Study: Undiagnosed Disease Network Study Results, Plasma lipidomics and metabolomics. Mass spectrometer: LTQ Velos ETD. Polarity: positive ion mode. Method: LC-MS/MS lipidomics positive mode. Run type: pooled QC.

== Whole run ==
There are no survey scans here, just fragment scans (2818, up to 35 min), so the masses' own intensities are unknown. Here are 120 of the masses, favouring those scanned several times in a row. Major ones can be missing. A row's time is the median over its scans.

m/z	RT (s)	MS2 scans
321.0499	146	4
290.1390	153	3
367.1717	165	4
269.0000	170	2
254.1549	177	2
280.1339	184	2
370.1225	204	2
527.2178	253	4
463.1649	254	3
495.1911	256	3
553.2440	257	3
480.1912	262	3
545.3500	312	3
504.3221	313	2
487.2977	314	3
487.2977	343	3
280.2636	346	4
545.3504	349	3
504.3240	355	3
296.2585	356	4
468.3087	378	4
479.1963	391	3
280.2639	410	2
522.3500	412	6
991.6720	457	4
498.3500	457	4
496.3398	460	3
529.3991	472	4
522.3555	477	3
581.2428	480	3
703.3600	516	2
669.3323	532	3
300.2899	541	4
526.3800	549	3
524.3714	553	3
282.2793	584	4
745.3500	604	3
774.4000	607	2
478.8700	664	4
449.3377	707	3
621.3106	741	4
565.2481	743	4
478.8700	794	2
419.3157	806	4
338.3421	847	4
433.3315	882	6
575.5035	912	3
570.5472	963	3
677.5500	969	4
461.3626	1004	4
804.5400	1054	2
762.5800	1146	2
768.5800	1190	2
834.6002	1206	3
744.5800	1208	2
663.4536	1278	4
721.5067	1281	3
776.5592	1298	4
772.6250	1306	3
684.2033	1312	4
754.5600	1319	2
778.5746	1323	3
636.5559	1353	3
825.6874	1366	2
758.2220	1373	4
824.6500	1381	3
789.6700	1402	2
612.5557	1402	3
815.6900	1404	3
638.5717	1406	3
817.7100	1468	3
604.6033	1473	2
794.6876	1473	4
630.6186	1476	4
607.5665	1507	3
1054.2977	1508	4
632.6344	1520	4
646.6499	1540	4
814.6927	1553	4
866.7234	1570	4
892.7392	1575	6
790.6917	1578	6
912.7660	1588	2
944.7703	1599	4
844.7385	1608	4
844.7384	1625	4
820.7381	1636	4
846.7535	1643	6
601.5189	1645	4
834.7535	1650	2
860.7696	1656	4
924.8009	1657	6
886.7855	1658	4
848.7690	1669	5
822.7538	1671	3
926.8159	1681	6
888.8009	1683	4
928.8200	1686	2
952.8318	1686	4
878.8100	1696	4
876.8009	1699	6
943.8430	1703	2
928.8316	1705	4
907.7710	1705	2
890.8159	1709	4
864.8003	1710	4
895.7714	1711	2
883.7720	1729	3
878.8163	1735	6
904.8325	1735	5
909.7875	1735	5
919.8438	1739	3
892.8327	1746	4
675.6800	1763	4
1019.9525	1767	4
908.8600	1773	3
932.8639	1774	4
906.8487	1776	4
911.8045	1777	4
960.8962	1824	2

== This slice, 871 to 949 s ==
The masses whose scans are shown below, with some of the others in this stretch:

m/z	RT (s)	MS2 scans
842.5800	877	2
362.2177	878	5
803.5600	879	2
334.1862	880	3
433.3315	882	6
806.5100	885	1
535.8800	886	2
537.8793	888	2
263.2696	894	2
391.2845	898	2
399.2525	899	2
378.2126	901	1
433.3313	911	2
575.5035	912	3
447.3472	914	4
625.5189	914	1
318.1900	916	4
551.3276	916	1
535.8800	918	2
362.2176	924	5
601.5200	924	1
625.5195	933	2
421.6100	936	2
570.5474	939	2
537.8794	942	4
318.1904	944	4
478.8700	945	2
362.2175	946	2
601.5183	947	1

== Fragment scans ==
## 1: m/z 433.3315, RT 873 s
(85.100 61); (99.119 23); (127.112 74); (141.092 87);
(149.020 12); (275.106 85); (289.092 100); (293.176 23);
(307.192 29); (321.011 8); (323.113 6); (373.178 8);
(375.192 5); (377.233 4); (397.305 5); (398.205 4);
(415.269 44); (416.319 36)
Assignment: Tentative composition C27H45O4+. A better scan would help confirm this.

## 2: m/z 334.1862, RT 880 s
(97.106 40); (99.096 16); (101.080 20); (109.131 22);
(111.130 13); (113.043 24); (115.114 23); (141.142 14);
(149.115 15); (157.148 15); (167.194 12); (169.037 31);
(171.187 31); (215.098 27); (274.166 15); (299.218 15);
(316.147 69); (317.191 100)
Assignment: Losses from the precursor: C2H4O2 to 274.166. Formula: undetermined. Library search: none.

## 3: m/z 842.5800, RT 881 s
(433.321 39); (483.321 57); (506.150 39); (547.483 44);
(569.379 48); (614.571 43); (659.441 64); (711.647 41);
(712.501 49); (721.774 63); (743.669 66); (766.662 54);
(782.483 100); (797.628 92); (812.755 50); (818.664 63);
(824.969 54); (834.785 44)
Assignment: Tentative composition C50H76N5O6+. Another ion of the same compound would help confirm this.

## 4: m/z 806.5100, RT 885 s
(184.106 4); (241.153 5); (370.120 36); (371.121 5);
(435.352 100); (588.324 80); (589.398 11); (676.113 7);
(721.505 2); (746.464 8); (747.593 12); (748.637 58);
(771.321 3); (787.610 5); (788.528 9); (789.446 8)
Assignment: Tentative composition C48H69N3NaO6+. A better scan would help confirm this.

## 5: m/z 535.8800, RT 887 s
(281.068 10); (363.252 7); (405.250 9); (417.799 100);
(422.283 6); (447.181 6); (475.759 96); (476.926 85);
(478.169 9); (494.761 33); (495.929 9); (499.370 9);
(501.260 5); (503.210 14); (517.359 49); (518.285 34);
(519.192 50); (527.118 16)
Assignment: Likely inorganic or metal-containing ion. A better scan would help confirm this.

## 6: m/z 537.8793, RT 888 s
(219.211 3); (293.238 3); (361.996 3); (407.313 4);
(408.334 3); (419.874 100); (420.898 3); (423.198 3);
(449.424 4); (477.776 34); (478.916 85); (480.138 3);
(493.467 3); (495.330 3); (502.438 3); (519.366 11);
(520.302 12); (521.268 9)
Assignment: Likely inorganic or metal-containing ion. A better scan would help confirm this.

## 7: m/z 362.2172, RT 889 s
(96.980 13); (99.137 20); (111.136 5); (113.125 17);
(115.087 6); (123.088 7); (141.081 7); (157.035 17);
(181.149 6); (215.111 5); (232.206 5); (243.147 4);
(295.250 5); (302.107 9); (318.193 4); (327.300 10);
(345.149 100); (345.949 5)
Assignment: Ion formula C17H32NO7+; adduct and structure open. A better scan would help confirm this.

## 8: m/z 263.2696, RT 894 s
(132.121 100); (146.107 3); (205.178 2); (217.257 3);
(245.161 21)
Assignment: Tentative composition C14H35N2O2+. A better scan would help confirm this. Much of the strong signal is not assigned to this ion.

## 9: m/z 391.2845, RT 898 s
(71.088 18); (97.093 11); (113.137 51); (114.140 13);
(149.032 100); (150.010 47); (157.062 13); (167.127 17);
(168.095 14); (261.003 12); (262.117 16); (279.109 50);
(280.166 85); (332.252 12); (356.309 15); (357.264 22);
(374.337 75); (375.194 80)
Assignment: Tentative composition C24H39O4+. Much of the strong signal is not assigned to this ion.

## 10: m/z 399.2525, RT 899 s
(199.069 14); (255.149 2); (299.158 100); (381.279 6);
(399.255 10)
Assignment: Ion formula C18H40O7P+; adduct and structure open. A better scan would help confirm this. Much of the strong signal is not assigned to this ion.

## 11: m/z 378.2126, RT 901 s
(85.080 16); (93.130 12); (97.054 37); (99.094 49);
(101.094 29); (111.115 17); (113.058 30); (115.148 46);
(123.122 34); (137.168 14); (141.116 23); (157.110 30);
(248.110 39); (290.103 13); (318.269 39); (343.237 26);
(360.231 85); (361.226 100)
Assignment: By mass alone: 115.148 C8H19+. Formula: undetermined. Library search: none.

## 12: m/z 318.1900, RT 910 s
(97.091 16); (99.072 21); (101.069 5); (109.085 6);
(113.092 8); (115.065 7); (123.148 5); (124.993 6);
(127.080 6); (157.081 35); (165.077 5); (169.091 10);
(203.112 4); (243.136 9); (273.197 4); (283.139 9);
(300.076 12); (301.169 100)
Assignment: Ion formula C15H28NO6+; adduct and structure open. A better scan would help confirm this. Much of the strong signal is not assigned to this ion.

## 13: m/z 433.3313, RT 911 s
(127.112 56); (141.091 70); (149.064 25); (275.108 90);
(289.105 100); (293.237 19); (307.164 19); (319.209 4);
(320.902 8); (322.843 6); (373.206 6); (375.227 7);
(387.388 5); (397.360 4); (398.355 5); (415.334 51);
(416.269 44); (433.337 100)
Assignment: By mass alone: 141.091 C8H13O2+, 127.112 C8H15O+. Formula: undetermined. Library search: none.

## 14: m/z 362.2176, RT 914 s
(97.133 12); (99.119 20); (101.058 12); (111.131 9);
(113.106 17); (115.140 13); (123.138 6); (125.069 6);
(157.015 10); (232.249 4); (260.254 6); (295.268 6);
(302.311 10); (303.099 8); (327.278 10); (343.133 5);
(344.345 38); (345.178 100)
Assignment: Ion formula C17H32NO7+; adduct and structure open. A better scan would help confirm this.

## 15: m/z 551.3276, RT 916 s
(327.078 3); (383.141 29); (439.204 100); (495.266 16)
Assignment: [M+H]+ of C34H47O4P; best candidate, uncertain: bis(2,4-ditert-butylphenyl) phenyl phosphate, CC(C)(C)c1ccc(OP(=O)(Oc2ccccc2)Oc2ccc(C(C)(C)C)cc2C(C)(C)C)c(C(C)(C)C)c1. Likely class: Organic phosphoric acids and derivatives.
Candidates for C34H47O4P [M+H]+, with the chance of each:
- 55% bis(2,4-ditert-butylphenyl) phenyl phosphate, CC(C)(C)c1ccc(OP(=O)(Oc2ccccc2)Oc2ccc(C(C)(C)C)cc2C(C)(C)C)c(C(C)(C)C)c1
- 45% none of these
Fragment ions:
- 495.266 = C30H40O4P+ loss of C4H8
- 439.204 = C26H32O4P+ loss of C8H16
- 383.141 = C22H24O4P+ loss of C12H24

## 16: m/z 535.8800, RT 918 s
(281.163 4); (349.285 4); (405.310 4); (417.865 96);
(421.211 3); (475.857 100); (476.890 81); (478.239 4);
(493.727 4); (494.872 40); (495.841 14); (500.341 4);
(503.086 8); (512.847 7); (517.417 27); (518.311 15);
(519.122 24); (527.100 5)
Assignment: Likely inorganic or metal-containing ion. A better scan would help confirm this.

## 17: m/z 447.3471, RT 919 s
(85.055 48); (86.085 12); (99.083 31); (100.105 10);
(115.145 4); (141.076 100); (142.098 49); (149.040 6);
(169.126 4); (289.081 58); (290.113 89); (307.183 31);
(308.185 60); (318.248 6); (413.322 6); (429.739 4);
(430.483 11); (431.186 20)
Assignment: Tentative composition C28H47O4+. A better scan would help confirm this. Much of the strong signal is not assigned to this ion.

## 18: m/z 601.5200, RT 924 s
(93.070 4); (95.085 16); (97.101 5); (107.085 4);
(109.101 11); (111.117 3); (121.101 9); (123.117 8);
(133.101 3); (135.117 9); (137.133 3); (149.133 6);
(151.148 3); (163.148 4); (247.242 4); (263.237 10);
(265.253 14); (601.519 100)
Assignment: Likely formula C39H70O5 ([M+H-H2O]+, ion C39H69O4+).
Fragment ions:
- 601.519 = C39H69O4+ (precursor)
- 265.253 = C18H33O+
- 263.237 = C18H31O+
- 247.242 = C18H31+
- 163.148 = C12H19+
- 151.148 = C11H19+
- 149.133 = C11H17+
- 137.133 = C10H17+
- 135.117 = C10H15+
- 133.101 = C10H13+
- 123.117 = C9H15+
- 121.101 = C9H13+
- 111.117 = C8H15+
- 109.101 = C8H13+
- 107.085 = C8H11+
- 97.101 = C7H13+
- 95.085 = C7H11+
- 93.070 = C7H9+

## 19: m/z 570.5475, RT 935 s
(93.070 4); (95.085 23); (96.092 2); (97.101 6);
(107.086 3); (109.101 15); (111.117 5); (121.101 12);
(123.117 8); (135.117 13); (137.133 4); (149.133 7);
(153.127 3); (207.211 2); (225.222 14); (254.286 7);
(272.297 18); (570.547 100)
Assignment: By mass alone: 153.127 C10H17O+, 149.133 C11H17+, 137.133 C10H17+, 135.117 C10H15+, 123.117 C9H15+, 121.101 C9H13+, 111.117 C8H15+, 109.101 C8H13+, 107.086 C8H11+, 97.101 C7H13+, 95.085 C7H11+, 93.070 C7H9+. Formula: undetermined. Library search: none.

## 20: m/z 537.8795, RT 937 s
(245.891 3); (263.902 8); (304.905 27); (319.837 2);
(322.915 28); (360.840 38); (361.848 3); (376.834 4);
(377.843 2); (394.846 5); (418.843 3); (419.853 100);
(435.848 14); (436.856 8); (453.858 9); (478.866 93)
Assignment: Likely inorganic or metal-containing ion.

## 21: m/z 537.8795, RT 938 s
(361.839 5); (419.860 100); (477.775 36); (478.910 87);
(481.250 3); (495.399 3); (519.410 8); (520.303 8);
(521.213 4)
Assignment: Likely inorganic or metal-containing ion. A better scan would help confirm this.

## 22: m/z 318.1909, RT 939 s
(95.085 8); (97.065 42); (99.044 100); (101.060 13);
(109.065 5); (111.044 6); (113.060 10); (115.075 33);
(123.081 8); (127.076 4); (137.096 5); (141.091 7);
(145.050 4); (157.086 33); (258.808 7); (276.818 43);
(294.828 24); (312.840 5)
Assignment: Likely formula C15H24O6 ([M+NH4]+, ion C15H28NO6+).
Fragment ions:
- 157.086 = C8H13O3+ loss of C7H15NO3
- 145.050 = C6H9O4+ loss of C9H19NO2
- 141.091 = C8H13O2+ loss of C7H15NO4
- 137.096 = C9H13O+ loss of C6H15NO5
- 127.076 = C7H11O2+ loss of C8H17NO4
- 123.081 = C8H11O+ loss of C7H17NO5
- 115.075 = C6H11O2+
- 113.060 = C6H9O2+
- 111.044 = C6H7O2+
- 109.065 = C7H9O+
- 101.060 = C5H9O2+
- 99.044 = C5H7O2+
- 97.065 = C6H9O+
- 95.085 = C7H11+

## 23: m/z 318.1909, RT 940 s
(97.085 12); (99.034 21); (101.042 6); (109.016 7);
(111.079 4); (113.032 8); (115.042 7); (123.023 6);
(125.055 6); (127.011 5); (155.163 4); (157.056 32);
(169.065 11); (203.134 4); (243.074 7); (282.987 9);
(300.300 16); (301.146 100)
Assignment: Ion formula C15H28NO6+; adduct and structure open. A better scan would help confirm this. Much of the strong signal is not assigned to this ion.

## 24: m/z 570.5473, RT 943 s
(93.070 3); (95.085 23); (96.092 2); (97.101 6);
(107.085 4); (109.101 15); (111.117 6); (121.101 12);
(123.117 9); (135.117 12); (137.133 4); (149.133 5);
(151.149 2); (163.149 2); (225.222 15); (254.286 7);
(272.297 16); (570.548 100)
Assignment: By mass alone: 163.149 C12H19+, 151.149 C11H19+, 149.133 C11H17+, 137.133 C10H17+, 135.117 C10H15+, 123.117 C9H15+, 121.101 C9H13+, 111.117 C8H15+, 109.101 C8H13+, 107.085 C8H11+, 97.101 C7H13+, 95.085 C7H11+, 93.070 C7H9+. Formula: undetermined. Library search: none.

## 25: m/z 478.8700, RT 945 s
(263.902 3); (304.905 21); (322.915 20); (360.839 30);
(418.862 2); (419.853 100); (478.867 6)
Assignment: Likely inorganic or metal-containing ion.

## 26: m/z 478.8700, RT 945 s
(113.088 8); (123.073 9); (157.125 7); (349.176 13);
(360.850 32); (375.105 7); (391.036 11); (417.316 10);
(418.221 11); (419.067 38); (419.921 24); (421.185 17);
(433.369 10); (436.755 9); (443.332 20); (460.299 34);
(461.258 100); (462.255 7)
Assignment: Likely inorganic or metal-containing ion. A better scan would help confirm this.

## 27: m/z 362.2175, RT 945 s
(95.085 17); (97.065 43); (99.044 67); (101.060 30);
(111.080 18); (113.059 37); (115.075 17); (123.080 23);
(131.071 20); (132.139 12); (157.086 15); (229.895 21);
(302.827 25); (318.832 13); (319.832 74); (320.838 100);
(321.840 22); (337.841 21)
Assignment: Likely formula C17H28O7 ([M+NH4]+, ion C17H32NO7+). A better scan would help confirm this.
Fragment ions:
- 157.086 = C8H13O3+
- 131.071 = C6H11O3+
- 123.080 = C8H11O+
- 115.075 = C6H11O2+
- 113.059 = C6H9O2+
- 111.080 = C7H11O+
- 101.060 = C5H9O2+
- 99.044 = C5H7O2+
- 97.065 = C6H9O+
- 95.085 = C7H11+

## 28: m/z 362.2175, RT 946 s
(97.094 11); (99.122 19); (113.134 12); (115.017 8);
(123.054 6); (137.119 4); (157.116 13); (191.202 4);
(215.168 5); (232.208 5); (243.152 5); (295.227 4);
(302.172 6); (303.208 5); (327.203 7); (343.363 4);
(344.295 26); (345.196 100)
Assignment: Ion formula C17H32NO7+; adduct and structure open. A better scan would help confirm this.

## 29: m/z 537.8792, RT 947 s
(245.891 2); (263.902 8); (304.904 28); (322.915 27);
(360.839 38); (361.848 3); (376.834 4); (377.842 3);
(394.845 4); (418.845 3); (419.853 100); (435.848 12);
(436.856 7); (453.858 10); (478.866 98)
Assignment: Likely inorganic or metal-containing ion.

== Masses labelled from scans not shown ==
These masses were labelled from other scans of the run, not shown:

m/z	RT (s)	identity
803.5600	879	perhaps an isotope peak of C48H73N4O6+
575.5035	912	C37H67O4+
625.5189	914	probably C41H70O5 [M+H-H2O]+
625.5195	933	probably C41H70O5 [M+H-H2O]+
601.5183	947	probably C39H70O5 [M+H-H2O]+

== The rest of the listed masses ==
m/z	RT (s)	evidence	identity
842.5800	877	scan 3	tentatively C50H76N5O6+
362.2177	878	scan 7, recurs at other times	probably C17H32NO7+ (perhaps background, or a peak's tail)
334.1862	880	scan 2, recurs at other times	unassigned (perhaps background, or a peak's tail)
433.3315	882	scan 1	tentatively C27H45O4+
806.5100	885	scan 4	tentatively C48H69N3NaO6+
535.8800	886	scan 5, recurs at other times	probably an inorganic or metal-containing ion (perhaps background, or a peak's tail)
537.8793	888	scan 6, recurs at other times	probably an inorganic or metal-containing ion (perhaps background, or a peak's tail)
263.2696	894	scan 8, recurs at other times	tentatively C14H35N2O2+ (the spectrum may be mixed) (perhaps background, or a peak's tail)
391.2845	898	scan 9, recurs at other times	tentatively C24H39O4+ (the spectrum may be mixed) (perhaps background, or a peak's tail)
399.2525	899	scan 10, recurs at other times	probably C18H40O7P+ (the spectrum may be mixed) (perhaps background, or a peak's tail)
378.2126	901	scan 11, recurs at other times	unassigned (perhaps background, or a peak's tail)
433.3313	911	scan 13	unassigned
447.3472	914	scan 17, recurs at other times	tentatively C28H47O4+ (the spectrum may be mixed) (perhaps background, or a peak's tail)
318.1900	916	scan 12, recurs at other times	probably C15H28NO6+ (the spectrum may be mixed) (perhaps background, or a peak's tail)
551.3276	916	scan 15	tentatively bis(2,4-ditert-butylphenyl) phenyl phosphate, C34H47O4P [M+H]+, usually a lab contaminant
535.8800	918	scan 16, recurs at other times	probably an inorganic or metal-containing ion (perhaps background, or a peak's tail)
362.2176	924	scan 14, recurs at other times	probably C17H32NO7+ (perhaps background, or a peak's tail)
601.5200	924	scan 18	probably C39H70O5 [M+H-H2O]+
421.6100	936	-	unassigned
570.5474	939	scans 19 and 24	unassigned
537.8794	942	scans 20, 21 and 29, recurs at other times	probably an inorganic or metal-containing ion (perhaps background, or a peak's tail)
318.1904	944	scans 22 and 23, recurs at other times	probably C15H24O6 [M+NH4]+ (perhaps background, or a peak's tail)
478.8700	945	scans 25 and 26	probably an inorganic or metal-containing ion
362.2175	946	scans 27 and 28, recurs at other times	probably C17H28O7 [M+NH4]+ (perhaps background, or a peak's tail)